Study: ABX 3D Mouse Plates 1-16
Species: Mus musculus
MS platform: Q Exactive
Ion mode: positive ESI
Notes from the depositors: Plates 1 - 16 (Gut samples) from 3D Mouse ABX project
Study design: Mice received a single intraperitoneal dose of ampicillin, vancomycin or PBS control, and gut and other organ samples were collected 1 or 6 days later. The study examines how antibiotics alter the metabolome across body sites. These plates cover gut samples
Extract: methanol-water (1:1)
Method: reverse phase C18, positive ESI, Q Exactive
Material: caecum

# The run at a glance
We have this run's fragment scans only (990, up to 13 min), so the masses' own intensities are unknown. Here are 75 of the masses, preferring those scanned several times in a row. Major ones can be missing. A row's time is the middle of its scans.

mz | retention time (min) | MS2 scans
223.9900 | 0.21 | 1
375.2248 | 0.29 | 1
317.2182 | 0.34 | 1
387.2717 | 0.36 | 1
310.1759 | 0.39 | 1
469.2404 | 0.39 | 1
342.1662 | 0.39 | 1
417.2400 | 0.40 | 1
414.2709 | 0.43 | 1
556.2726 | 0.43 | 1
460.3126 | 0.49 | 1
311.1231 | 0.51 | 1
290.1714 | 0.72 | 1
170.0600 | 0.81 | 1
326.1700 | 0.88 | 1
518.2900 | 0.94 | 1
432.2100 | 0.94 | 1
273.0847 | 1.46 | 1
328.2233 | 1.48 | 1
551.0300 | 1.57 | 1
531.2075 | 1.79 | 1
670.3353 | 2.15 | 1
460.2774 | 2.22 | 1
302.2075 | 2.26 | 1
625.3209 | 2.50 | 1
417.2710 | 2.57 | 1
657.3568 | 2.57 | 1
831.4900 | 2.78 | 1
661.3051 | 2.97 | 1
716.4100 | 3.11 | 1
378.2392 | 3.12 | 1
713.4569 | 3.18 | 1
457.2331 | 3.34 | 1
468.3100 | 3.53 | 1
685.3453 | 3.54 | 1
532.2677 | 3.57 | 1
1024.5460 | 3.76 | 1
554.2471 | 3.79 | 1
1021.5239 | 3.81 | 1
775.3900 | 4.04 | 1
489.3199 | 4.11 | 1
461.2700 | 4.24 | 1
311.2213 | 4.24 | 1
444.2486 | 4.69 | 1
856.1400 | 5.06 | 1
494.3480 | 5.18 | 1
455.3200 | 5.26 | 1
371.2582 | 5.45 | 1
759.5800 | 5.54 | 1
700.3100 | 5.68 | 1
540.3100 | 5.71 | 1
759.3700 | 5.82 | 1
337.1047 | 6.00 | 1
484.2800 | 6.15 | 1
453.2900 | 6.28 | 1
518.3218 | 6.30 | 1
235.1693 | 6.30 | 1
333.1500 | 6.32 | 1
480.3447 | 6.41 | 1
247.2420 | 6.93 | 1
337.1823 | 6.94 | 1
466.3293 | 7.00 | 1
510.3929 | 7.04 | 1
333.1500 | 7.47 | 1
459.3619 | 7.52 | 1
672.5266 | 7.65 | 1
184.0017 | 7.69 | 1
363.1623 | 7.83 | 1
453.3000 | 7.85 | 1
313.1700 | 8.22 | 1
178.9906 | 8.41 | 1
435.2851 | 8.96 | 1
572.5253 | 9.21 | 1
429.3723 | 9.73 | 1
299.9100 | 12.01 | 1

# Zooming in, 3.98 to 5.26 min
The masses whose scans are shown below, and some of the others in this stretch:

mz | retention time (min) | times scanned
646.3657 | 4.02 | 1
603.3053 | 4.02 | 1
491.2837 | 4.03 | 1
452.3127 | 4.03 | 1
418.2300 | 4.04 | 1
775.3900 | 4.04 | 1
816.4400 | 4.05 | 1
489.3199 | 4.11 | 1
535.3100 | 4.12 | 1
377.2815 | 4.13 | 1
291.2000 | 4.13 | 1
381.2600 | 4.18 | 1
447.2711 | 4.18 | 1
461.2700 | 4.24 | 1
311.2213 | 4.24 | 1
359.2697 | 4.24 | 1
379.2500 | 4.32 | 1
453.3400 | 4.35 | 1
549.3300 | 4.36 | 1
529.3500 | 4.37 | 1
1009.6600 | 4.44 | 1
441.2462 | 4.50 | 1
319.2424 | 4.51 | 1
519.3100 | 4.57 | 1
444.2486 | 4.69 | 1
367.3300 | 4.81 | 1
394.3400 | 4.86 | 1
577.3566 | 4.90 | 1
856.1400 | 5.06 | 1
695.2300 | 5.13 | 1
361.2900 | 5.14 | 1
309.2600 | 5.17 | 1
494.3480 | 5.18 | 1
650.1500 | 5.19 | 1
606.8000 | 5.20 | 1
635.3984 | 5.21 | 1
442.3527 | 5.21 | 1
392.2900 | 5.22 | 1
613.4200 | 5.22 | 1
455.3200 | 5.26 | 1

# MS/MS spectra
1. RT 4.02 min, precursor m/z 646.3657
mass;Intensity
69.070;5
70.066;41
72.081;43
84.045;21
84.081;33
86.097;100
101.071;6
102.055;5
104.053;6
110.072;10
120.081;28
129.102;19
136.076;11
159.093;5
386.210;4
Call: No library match. Formula: undetermined. Fragments with one fitting formula: 136.076 C8H10NO+, 129.102 C6H13N2O+, 120.081 C8H10N+, 110.072 C5H8N3+, 102.055 C4H8NO2+, 101.071 C4H9N2O+, 86.097 C5H12N+, 84.081 C5H10N+, 84.045 C4H6NO+, 72.081 C4H10N+, 70.066 C4H8N+. Possible markers: 120.081 (phenylalanine immonium), 86.097 (leucine or isoleucine immonium), 84.081 (lysine or pipecolate immonium).

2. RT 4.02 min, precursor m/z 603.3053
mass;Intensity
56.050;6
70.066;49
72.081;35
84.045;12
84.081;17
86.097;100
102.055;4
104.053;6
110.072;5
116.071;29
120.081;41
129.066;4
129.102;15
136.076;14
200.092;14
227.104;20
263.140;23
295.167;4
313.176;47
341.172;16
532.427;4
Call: Likely formula C30H42N4O9 ([M+H]+, ion C30H43N4O9+). This scan alone may not settle the call. Confidence 0.75.
Peak formulas, by exact mass: 341.172 = C16H25N2O6+; 313.176 = C15H25N2O5+; 263.140 = C14H19N2O3+; 227.104 = C10H15N2O4+; 200.092 = C9H14NO4+; 136.076 = C8H10NO+; 129.102 = C6H13N2O+; 129.066 = C5H9N2O2+; 120.081 = C8H10N+; 116.071 = C5H10NO2+; 110.072 = C5H8N3+; 102.055 = C4H8NO2+; 86.097 = C5H12N+; 84.081 = C5H10N+; 84.045 = C4H6NO+; 72.081 = C4H10N+; 70.066 = C4H8N+; 56.050 = C3H6N+

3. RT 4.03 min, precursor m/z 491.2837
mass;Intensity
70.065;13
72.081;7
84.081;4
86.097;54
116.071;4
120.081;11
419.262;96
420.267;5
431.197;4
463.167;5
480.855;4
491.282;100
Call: Best ion formula, uncertain: C23H40N4NaO6+. Another ion of the same compound would help confirm this. Confidence 0.56.
Peak formulas, by exact mass: 491.282 = C23H40N4NaO6+ precursor; 419.262 = C20H36N4NaO4+ (loss of C3H4O2); 120.081 = C8H10N+; 116.071 = C5H10NO2+; 86.097 = C5H12N+; 84.081 = C5H10N+; 72.081 = C4H10N+; 70.065 = C4H8N+

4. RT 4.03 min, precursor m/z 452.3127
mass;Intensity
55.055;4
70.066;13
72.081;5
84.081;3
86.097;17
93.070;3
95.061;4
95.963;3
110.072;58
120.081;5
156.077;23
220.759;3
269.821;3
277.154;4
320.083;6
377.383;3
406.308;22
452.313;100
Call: Best ion formula, uncertain: C24H42N3O5+. Confidence 0.62.
Peak formulas, by exact mass: 452.313 = C24H42N3O5+ precursor; 406.308 = C23H40N3O3+ (loss of CH2O2); 277.154 = C15H21N2O3+; 156.077 = C6H10N3O2+; 120.081 = C8H10N+; 110.072 = C5H8N3+; 95.061 = C5H7N2+; 93.070 = C7H9+; 86.097 = C5H12N+; 84.081 = C5H10N+; 72.081 = C4H10N+; 70.066 = C4H8N+; 55.055 = C4H7+
Structure candidates for C24H41N3O5 [M+H]+, most likely first: O=C(O)CCCCCCCCCCCCCCCCC(=O)NC(Cc1cnc[nH]1)C(=O)O (in silico) (21%); not listed (79%)

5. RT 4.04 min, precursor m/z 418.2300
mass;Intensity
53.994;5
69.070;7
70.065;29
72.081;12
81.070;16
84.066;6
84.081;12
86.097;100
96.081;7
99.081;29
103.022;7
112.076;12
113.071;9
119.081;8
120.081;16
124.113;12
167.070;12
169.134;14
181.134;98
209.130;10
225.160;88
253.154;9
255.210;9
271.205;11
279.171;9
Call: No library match. Tentative formulas, best first: C17H32N5O7+, score 0.20. Fragments with one fitting formula: 169.134 C9H17N2O+, 124.113 C8H14N+, 120.081 C8H10N+, 113.071 C5H9N2O+, 112.076 C6H10NO+, 99.081 C6H11O+, 96.081 C6H10N+, 86.097 C5H12N+, 84.081 C5H10N+, 81.070 C6H9+, 72.081 C4H10N+, 70.065 C4H8N+, 69.070 C5H9+. Possible markers: 120.081 (phenylalanine immonium), 86.097 (leucine or isoleucine immonium), 70.065 (proline immonium).

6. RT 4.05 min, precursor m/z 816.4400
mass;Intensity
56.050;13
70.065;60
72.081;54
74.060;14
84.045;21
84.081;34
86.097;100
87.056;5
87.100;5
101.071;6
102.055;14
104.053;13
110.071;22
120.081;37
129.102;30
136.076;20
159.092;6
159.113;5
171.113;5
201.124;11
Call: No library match. Formula: undetermined. Fragments with one fitting formula: 159.092 C10H11N2+, 136.076 C8H10NO+, 129.102 C6H13N2O+, 120.081 C8H10N+, 110.071 C5H8N3+, 102.055 C4H8NO2+, 101.071 C4H9N2O+, 86.097 C5H12N+, 84.081 C5H10N+, 84.045 C4H6NO+, 74.060 C3H8NO+, 72.081 C4H10N+, 70.065 C4H8N+, 56.050 C3H6N+. Possible markers: 136.076 (tyrosine immonium), 120.081 (phenylalanine immonium), 110.071 (histidine immonium).

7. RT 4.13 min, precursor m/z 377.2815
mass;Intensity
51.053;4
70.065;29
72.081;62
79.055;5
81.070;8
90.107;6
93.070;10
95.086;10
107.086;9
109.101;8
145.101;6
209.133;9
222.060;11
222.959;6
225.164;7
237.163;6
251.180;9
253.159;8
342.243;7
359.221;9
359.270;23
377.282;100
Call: Best ion formula, uncertain: C22H37N2O3+. This scan alone may not settle the call. Confidence 0.70.
Peak formulas, by exact mass: 377.282 = C22H37N2O3+ precursor; 359.270 = C22H35N2O2+ (loss of H2O); 342.243 = C22H32NO2+ (loss of H2O + NH3); 251.180 = C19H23+; 145.101 = C11H13+; 109.101 = C8H13+; 107.086 = C8H11+; 95.086 = C7H11+; 93.070 = C7H9+; 81.070 = C6H9+; 79.055 = C6H7+; 72.081 = C4H10N+; 70.065 = C4H8N+

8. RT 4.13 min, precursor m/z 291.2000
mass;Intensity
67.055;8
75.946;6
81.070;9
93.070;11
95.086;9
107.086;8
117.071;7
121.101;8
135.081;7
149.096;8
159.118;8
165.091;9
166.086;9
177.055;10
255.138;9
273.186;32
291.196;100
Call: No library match. Formula: undetermined. Fragments with one fitting formula: 81.070 C6H9+, 67.055 C5H7+.

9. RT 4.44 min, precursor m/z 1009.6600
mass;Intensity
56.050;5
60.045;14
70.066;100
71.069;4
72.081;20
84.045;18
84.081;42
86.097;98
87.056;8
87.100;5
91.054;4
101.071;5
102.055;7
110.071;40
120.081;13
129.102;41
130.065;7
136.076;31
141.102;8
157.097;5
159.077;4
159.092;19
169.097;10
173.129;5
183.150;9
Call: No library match. Formula: undetermined. Fragments with one fitting formula: 173.129 C8H17N2O2+, 169.097 C8H13N2O2+, 159.092 C10H11N2+, 141.102 C7H13N2O+, 136.076 C8H10NO+, 130.065 C9H8N+, 129.102 C6H13N2O+, 120.081 C8H10N+, 110.071 C5H8N3+, 102.055 C4H8NO2+, 101.071 C4H9N2O+, 87.056 C3H7N2O+, 86.097 C5H12N+, 84.081 C5H10N+, 84.045 C4H6NO+, 72.081 C4H10N+, 70.066 C4H8N+, 60.045 C2H6NO+. Possible markers: 159.092 (tryptophan immonium), 136.076 (tyrosine immonium), 110.071 (histidine immonium).

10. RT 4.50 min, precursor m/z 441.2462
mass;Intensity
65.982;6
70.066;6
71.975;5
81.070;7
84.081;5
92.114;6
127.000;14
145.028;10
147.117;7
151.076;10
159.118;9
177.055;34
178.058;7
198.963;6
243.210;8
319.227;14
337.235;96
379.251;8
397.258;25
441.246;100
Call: Likely formula C21H38O8 ([M+Na]+, ion C21H38NaO8+). Confidence 0.83.
Peak formulas, by exact mass: 441.246 = C21H38NaO8+ precursor; 337.235 = C18H34NaO4+; 319.227 = C20H31O3+; 177.055 = C10H9O3+; 159.118 = C12H15+; 151.076 = C9H11O2+; 147.117 = C11H15+; 145.028 = C9H5O2+; 127.000 = C3H4NaO4+; 81.070 = C6H9+

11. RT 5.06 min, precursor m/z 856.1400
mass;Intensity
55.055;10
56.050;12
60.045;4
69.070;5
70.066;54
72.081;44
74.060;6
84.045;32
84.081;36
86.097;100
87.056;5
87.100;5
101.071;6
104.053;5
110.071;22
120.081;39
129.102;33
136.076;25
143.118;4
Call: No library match. Formula: undetermined. Fragments with one fitting formula: 136.076 C8H10NO+, 129.102 C6H13N2O+, 120.081 C8H10N+, 110.071 C5H8N3+, 101.071 C4H9N2O+, 87.056 C3H7N2O+, 86.097 C5H12N+, 84.081 C5H10N+, 84.045 C4H6NO+, 74.060 C3H8NO+, 72.081 C4H10N+, 70.066 C4H8N+, 69.070 C5H9+, 56.050 C3H6N+, 55.055 C4H7+. Possible markers: 136.076 (tyrosine immonium), 120.081 (phenylalanine immonium), 110.071 (histidine immonium).

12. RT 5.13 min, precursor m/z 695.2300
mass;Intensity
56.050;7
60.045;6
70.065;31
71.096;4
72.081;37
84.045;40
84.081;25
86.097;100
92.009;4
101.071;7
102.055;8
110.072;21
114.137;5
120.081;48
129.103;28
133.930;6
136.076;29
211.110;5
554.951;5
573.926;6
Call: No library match. Formula: undetermined. Fragments with one fitting formula: 136.076 C8H10NO+, 129.103 C6H13N2O+, 120.081 C8H10N+, 110.072 C5H8N3+, 102.055 C4H8NO2+, 101.071 C4H9N2O+, 86.097 C5H12N+, 84.081 C5H10N+, 84.045 C4H6NO+, 72.081 C4H10N+, 70.065 C4H8N+, 60.045 C2H6NO+, 56.050 C3H6N+. Possible markers: 136.076 (tyrosine immonium), 120.081 (phenylalanine immonium), 110.072 (histidine immonium).

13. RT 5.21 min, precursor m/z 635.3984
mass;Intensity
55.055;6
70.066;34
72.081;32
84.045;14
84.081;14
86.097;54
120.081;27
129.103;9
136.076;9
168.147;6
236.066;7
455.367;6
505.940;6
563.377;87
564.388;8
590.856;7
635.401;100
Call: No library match. Formula: undetermined. Fragments with one fitting formula: 136.076 C8H10NO+, 129.103 C6H13N2O+, 120.081 C8H10N+, 86.097 C5H12N+, 84.081 C5H10N+, 84.045 C4H6NO+, 72.081 C4H10N+, 70.066 C4H8N+, 55.055 C4H7+. Possible markers: 120.081 (phenylalanine immonium), 86.097 (leucine or isoleucine immonium), 84.081 (lysine or pipecolate immonium).

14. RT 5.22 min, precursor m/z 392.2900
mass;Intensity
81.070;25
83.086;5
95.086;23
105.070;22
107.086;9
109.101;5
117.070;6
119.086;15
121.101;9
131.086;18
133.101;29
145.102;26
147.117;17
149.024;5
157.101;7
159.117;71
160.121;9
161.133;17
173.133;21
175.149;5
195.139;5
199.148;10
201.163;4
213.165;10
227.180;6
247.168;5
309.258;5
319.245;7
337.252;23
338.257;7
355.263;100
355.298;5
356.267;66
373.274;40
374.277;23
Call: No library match. Formula: undetermined. Fragments with one fitting formula: 173.133 C13H17+, 161.133 C12H17+, 159.117 C12H15+, 157.101 C12H13+, 147.117 C11H15+, 145.102 C11H13+, 133.101 C10H13+, 131.086 C10H11+, 121.101 C9H13+, 119.086 C9H11+, 117.070 C9H9+, 109.101 C8H13+, 107.086 C8H11+, 105.070 C8H9+, 95.086 C7H11+, 83.086 C6H11+, 81.070 C6H9+.

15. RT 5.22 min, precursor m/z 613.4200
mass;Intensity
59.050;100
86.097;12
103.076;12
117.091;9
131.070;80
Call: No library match. Tentative formulas, best first: C36H57N2O6+, score 0.20. Fragments with one fitting formula: 131.070 C6H11O3+, 117.091 C6H13O2+, 103.076 C5H11O2+, 86.097 C5H12N+, 59.050 C3H7O+.

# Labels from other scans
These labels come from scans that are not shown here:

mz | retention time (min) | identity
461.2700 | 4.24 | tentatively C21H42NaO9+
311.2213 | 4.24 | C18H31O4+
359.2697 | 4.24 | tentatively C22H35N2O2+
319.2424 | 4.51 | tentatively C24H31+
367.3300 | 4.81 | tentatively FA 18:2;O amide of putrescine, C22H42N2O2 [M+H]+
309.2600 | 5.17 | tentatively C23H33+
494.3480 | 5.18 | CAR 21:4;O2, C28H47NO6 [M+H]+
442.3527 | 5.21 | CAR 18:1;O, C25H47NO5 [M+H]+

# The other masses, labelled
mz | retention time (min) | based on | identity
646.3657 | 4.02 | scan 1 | unknown
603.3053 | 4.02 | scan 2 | probably C30H42N4O9 [M+H]+
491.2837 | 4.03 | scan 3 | tentatively C23H40N4NaO6+
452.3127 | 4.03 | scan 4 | tentatively C24H42N3O5+
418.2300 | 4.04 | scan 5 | unknown
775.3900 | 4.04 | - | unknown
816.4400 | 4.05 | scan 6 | unknown
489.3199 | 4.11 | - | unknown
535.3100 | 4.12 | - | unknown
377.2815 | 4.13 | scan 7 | tentatively C22H37N2O3+
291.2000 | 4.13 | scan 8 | unknown
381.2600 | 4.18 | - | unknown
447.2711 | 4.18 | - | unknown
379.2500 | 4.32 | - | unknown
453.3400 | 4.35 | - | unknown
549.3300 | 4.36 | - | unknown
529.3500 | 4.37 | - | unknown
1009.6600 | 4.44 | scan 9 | unknown
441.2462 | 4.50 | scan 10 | probably C21H38O8 [M+Na]+
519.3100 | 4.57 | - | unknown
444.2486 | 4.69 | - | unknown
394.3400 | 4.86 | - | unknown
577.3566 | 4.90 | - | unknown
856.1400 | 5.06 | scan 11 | unknown
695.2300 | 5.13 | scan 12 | unknown
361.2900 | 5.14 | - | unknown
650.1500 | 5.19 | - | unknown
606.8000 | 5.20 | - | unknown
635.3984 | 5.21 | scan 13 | unknown
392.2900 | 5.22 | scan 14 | unknown
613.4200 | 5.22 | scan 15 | unknown
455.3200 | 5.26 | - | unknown